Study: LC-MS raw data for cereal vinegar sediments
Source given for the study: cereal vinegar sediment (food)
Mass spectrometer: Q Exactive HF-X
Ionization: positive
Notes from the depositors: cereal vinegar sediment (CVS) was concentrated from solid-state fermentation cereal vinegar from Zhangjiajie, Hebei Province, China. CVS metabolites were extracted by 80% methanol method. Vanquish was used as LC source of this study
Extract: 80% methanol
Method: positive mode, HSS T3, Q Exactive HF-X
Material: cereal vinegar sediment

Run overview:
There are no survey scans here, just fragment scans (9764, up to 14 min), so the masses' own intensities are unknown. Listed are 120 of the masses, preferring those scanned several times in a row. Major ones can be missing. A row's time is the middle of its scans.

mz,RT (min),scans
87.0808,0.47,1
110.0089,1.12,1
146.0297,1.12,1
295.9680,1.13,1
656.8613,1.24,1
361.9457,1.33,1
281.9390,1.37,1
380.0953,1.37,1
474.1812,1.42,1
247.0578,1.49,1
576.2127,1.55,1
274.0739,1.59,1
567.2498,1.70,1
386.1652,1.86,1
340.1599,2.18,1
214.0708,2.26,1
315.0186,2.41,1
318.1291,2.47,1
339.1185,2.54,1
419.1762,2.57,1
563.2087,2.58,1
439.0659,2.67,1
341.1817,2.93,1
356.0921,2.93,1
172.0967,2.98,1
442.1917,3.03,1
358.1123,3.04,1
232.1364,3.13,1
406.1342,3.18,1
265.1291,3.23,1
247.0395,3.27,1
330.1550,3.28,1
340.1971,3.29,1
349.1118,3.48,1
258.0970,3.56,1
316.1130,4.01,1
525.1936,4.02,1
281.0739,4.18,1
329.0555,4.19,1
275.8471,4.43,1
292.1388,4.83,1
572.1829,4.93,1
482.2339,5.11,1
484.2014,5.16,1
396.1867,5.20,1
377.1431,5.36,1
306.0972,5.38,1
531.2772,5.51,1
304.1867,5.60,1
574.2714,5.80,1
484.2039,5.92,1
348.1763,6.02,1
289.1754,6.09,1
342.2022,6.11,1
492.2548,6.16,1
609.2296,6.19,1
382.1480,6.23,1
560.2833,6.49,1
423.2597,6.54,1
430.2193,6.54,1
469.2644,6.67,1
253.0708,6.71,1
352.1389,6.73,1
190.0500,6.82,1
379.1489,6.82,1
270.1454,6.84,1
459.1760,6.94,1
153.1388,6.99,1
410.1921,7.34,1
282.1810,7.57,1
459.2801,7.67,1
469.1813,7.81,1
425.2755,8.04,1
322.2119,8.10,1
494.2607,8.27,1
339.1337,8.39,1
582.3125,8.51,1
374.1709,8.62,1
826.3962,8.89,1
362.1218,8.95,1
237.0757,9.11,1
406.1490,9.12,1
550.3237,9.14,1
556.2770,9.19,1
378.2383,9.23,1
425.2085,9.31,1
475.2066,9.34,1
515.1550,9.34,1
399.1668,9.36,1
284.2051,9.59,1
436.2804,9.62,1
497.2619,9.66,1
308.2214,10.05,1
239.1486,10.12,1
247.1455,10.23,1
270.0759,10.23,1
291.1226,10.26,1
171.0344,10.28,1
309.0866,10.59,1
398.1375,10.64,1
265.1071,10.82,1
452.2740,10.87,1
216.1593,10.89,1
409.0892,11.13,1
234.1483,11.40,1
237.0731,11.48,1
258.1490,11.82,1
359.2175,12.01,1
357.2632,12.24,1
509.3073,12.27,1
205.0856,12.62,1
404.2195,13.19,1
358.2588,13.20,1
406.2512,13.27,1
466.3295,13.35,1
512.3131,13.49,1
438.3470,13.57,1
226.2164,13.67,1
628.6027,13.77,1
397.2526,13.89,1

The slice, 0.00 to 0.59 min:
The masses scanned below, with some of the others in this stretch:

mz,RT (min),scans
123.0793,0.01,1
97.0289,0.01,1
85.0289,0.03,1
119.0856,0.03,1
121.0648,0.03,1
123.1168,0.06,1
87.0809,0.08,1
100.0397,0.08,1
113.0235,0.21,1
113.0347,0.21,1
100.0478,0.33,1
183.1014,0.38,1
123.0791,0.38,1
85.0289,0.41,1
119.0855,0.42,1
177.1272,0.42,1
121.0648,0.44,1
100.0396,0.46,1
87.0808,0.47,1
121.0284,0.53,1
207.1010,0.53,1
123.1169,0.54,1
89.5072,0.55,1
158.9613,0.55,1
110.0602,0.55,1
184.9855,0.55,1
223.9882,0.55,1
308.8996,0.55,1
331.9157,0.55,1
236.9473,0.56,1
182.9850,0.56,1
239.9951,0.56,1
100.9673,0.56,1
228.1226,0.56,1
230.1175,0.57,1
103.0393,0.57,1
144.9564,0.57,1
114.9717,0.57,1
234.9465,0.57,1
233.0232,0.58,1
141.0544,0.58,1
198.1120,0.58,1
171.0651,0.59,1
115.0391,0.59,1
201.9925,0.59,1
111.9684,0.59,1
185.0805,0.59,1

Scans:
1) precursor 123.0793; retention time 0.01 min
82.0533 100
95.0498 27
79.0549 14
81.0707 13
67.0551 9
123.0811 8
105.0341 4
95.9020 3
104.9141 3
Ion formula C8H11O+; adduct and structure open. Some main peaks are unassigned, so the spectrum may be mixed.

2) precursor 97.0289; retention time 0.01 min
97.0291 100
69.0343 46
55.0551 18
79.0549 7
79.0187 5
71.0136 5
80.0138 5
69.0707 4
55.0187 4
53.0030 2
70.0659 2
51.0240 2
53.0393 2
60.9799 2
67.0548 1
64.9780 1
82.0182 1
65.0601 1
C5H5O2+; most likely C5H4O2 as [M+H]+. No structure assigned. Confidence 0.86.
Annotated peaks: 53.0030: C3HO+ (C2H4O lost) | 55.0187: C3H3O+ (C2H2O lost) | 69.0343: C4H5O+ (CO lost) | 71.0136: C3H3O2+ (C2H2 lost) | 79.0187: C5H3O+ (H2O lost) | 97.0291: precursor
Structure candidates for C5H4O2 [M+H]+, most likely first: 4-Pyrone, O=c1ccocc1: 14% | 4-Cyclopentene-1,3-dione, O=C1C=CC(=O)C1: 4% | 2-Pyrone, O=c1cccco1: 4% | C#CC(=O)C=CO (in silico): 3% | none of these: 75%

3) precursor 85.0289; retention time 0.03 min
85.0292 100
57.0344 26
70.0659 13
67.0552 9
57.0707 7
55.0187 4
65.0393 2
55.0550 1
Precursor loses CO to 57.0344, CH2O to 55.0187.

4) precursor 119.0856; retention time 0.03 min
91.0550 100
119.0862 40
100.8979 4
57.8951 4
Ion formula C9H11+; adduct and structure open. Confidence 1.00.
Annotated peaks: 91.0550: C7H7+ (C2H4 lost) | 119.0862: precursor

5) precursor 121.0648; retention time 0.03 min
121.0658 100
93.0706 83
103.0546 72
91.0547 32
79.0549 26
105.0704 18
Ion formula C8H9O+; adduct and structure open. Confidence 1.00. Likely class: Benzene and substituted derivatives.
Annotated peaks: 79.0549: C6H7+ (C2H2O lost) | 91.0547: C7H7+ (CH2O lost) | 93.0706: C7H9+ (CO lost) | 103.0546: C8H7+ (H2O lost) | 121.0658: precursor

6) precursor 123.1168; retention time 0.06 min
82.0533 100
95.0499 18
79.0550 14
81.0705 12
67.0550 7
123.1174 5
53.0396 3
Ion formula C9H15+; adduct and structure open. Some main peaks are unassigned, so the spectrum may be mixed.

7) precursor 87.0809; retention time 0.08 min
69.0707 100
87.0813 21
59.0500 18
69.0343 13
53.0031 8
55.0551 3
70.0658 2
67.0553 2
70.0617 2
C5H11O+; most likely C5H10O as [M+H]+. No structure assigned. Confidence 0.88.
Annotated peaks: 59.0500: C3H7O+ (C2H4 lost) | 69.0707: C5H9+ (H2O lost) | 87.0813: precursor
Structure candidates for C5H10O [M+H]+, most likely first: Pentanal, CCCCC=O: 37% | Cyclopentanol, OC1CCCC1: 6% | 1-Penten-3-ol, C=CC(O)CC: 5% | Tetrahydropyran, C1CCOCC1: 5% | none of these: 47%

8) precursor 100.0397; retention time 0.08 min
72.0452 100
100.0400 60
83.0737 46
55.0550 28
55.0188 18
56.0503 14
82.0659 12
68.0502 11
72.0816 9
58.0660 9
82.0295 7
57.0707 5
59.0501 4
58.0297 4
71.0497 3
Tentatively Succinimide, O=C1CCC(=O)N1 (C4H5NO2, [M+H]+). Confidence 0.54.
Annotated peaks: 55.0188: C3H3O+ (CH3NO lost) | 56.0503: C3H6N+ (CO2 lost) | 72.0452: C3H6NO+ (CO lost) | 82.0295: C4H4NO+ (H2O lost) | 100.0400: precursor
Structure candidates for C4H5NO2 [M+H]+, most likely first: Succinimide, O=C1CCC(=O)N1: 54% | 5-iminooxolan-2-one, N=C1CCC(=O)O1: 12% | none of these: 34%

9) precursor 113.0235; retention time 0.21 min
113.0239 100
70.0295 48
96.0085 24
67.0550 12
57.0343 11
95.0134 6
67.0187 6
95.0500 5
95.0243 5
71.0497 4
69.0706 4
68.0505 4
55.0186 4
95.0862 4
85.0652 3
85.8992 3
Tentative composition C5H5O3+.

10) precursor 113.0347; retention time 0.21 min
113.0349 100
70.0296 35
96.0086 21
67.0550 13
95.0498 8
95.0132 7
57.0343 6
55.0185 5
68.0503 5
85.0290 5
Likely Uracil, O=c1cc[nH]c(=O)[nH]1 or a close isomer (C4H4N2O2, [M+H]+). Confidence 0.78. Likely class: Diazines.
Annotated peaks: 55.0185: C3H3O+ (CH2N2O lost) | 57.0343: C3H5O+ (CN2O lost) | 70.0296: C3H4NO+ (HNCO lost) | 96.0086: C4H2NO2+ (NH3 lost) | 113.0349: precursor
Structure candidates for C4H4N2O2 [M+H]+, most likely first: Uracil, O=c1cc[nH]c(=O)[nH]1: 39% | none of these: 61%

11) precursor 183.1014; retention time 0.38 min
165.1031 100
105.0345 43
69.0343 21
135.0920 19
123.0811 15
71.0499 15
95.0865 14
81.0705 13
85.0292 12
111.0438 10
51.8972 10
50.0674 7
Ion formula C10H15O3+; adduct and structure open. Confidence 0.99.
Annotated peaks: 69.0343: C4H5O+ (C6H10O2 lost) | 71.0499: C4H7O+ (C6H8O2 lost) | 81.0705: C6H9+ (C4H6O3 lost) | 85.0292: C4H5O2+ (C6H10O lost) | 95.0865: C7H11+ (C3H4O3 lost) | 105.0345: C7H5O+ | 111.0438: C6H7O2+ (C4H8O lost) | 123.0811: C8H11O+ (C2H4O2 lost)

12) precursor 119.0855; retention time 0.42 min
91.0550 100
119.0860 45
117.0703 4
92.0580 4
Ion formula C9H11+; adduct and structure open. Confidence 1.00.
Annotated peaks: 91.0550: C7H7+ (C2H4 lost) | 119.0860: precursor

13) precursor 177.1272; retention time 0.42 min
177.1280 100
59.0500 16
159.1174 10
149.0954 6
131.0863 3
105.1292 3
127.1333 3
C12H17O+; most likely C12H16O as [M+H]+. No structure assigned. Confidence 0.82.
Annotated peaks: 59.0500: C3H7O+ (C9H10 lost) | 131.0863: C10H11+ (C2H6O lost) | 159.1174: C12H15+ (H2O lost) | 177.1280: precursor

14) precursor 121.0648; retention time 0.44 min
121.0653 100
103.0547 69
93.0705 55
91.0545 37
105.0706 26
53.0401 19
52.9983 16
Ion formula C8H9O+; adduct and structure open. Confidence 1.00.
Annotated peaks: 91.0545: C7H7+ (CH2O lost) | 93.0705: C7H9+ (CO lost) | 103.0547: C8H7+ (H2O lost) | 121.0653: precursor

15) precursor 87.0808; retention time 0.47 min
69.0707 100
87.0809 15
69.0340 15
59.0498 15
C5H11O+; most likely C5H10O as [M+H]+. No structure assigned. Confidence 0.98.
Annotated peaks: 59.0498: C3H7O+ (C2H4 lost) | 69.0707: C5H9+ (H2O lost) | 87.0809: precursor
Structure candidates for C5H10O [M+H]+, most likely first: Cyclopentanol, OC1CCCC1: 17% | 2-Methyltetrahydrofuran, CC1CCCO1: 5% | Isoprenol, C=C(C)CCO: 4% | Tetrahydropyran, C1CCOCC1: 3% | none of these: 71%

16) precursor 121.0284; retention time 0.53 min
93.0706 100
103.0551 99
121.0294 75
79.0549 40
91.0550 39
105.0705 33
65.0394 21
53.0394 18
Ion formula C7H5O2+; adduct and structure open.

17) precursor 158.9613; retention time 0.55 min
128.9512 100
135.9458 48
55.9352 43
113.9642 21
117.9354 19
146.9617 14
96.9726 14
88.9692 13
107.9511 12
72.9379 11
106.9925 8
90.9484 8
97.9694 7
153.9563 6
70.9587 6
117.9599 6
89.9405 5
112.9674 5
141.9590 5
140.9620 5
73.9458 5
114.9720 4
Likely salt cluster ion. Confidence 0.80.

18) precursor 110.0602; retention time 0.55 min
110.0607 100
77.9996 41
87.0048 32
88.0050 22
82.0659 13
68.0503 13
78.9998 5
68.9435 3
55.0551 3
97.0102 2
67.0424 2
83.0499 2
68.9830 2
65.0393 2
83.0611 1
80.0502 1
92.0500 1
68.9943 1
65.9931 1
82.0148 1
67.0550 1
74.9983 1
Tentative composition C6H8NO+.

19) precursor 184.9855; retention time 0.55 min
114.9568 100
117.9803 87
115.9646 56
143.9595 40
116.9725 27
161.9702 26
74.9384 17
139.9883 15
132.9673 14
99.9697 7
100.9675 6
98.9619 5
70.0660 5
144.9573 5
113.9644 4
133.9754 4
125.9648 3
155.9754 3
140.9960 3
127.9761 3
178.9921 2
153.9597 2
Likely inorganic or metal-containing ion. Confidence 0.80.

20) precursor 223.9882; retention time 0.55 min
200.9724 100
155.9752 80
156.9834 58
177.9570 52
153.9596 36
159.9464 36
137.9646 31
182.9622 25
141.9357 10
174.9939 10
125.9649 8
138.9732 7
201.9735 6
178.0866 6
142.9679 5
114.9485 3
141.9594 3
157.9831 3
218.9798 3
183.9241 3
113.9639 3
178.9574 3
Likely inorganic or metal-containing ion. Confidence 0.80.

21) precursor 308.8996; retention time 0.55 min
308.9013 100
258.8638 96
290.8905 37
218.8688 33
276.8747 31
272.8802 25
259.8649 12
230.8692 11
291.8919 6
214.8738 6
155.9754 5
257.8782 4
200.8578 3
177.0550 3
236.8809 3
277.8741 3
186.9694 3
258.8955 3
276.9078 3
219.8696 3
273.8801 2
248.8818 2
Likely inorganic or metal-containing ion. Confidence 0.80.

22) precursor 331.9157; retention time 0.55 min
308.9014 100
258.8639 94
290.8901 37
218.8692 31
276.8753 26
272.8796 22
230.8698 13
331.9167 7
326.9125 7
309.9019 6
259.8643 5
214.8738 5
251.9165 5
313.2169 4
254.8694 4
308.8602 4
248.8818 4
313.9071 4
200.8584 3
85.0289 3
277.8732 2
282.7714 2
Likely inorganic or metal-containing ion. Confidence 0.80.

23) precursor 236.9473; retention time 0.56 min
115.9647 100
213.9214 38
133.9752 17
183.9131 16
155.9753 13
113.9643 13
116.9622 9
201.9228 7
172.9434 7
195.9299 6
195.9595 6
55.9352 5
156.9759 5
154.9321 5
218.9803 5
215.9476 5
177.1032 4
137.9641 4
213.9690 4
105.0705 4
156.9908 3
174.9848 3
Likely inorganic or metal-containing ion. Confidence 0.80.

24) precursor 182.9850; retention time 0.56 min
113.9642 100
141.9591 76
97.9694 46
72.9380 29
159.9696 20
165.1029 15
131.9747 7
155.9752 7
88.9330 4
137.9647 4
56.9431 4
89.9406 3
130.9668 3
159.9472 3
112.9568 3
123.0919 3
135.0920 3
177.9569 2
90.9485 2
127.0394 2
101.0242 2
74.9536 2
Likely inorganic or metal-containing ion. Confidence 0.80.

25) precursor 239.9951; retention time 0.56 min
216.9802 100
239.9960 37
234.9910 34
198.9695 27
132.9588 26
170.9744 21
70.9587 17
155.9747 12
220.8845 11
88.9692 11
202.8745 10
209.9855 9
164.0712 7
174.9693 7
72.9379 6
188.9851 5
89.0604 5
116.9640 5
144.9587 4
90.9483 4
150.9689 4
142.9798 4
Likely inorganic or metal-containing ion. Confidence 0.80.

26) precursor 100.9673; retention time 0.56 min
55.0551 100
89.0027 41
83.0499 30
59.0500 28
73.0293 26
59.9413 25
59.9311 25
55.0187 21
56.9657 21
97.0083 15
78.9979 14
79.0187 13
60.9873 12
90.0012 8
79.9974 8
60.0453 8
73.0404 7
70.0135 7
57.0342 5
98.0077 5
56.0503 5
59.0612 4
No confident match or formula.

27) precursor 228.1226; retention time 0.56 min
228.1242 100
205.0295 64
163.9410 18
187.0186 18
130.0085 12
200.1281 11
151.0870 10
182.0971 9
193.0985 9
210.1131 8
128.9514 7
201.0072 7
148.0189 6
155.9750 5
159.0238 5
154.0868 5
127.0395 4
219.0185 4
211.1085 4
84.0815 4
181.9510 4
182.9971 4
Tentative composition C11H18NO4+. This scan alone may not settle the call.

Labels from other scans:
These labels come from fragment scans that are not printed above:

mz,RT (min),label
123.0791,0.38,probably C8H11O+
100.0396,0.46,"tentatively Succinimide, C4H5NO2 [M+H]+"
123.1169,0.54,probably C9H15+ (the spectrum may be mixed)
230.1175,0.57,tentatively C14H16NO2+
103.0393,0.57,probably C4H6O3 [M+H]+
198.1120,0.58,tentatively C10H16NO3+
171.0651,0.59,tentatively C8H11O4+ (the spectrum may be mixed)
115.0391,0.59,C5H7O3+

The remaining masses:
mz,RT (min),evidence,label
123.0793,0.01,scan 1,probably C8H11O+ (the spectrum may be mixed)
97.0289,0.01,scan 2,probably C5H4O2 [M+H]+
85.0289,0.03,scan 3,no label
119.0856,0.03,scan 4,C9H11+
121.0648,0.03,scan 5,C8H9O+
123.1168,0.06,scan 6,probably C9H15+ (the spectrum may be mixed)
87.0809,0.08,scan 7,probably C5H10O [M+H]+
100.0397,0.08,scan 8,"tentatively Succinimide, C4H5NO2 [M+H]+"
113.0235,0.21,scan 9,tentatively C5H5O3+
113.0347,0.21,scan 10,"likely Uracil or an isomer, C4H4N2O2 [M+H]+"
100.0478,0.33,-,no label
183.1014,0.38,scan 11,C10H15O3+
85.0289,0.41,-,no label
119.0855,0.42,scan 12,C9H11+
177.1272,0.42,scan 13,probably C12H16O [M+H]+
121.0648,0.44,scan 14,C8H9O+
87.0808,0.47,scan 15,probably C5H10O [M+H]+
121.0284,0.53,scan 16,probably C7H5O2+
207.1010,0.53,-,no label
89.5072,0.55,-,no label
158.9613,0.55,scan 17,probably a salt cluster ion
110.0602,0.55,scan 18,tentatively C6H8NO+
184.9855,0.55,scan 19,probably an inorganic or metal-containing ion
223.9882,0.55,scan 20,probably an inorganic or metal-containing ion
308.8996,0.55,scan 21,probably an inorganic or metal-containing ion
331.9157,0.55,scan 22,probably an inorganic or metal-containing ion
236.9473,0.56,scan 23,probably an inorganic or metal-containing ion
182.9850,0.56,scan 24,probably an inorganic or metal-containing ion
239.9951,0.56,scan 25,probably an inorganic or metal-containing ion
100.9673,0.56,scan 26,no label
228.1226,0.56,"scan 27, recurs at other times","tentatively C11H18NO4+ (perhaps background, or a peak's tail)"
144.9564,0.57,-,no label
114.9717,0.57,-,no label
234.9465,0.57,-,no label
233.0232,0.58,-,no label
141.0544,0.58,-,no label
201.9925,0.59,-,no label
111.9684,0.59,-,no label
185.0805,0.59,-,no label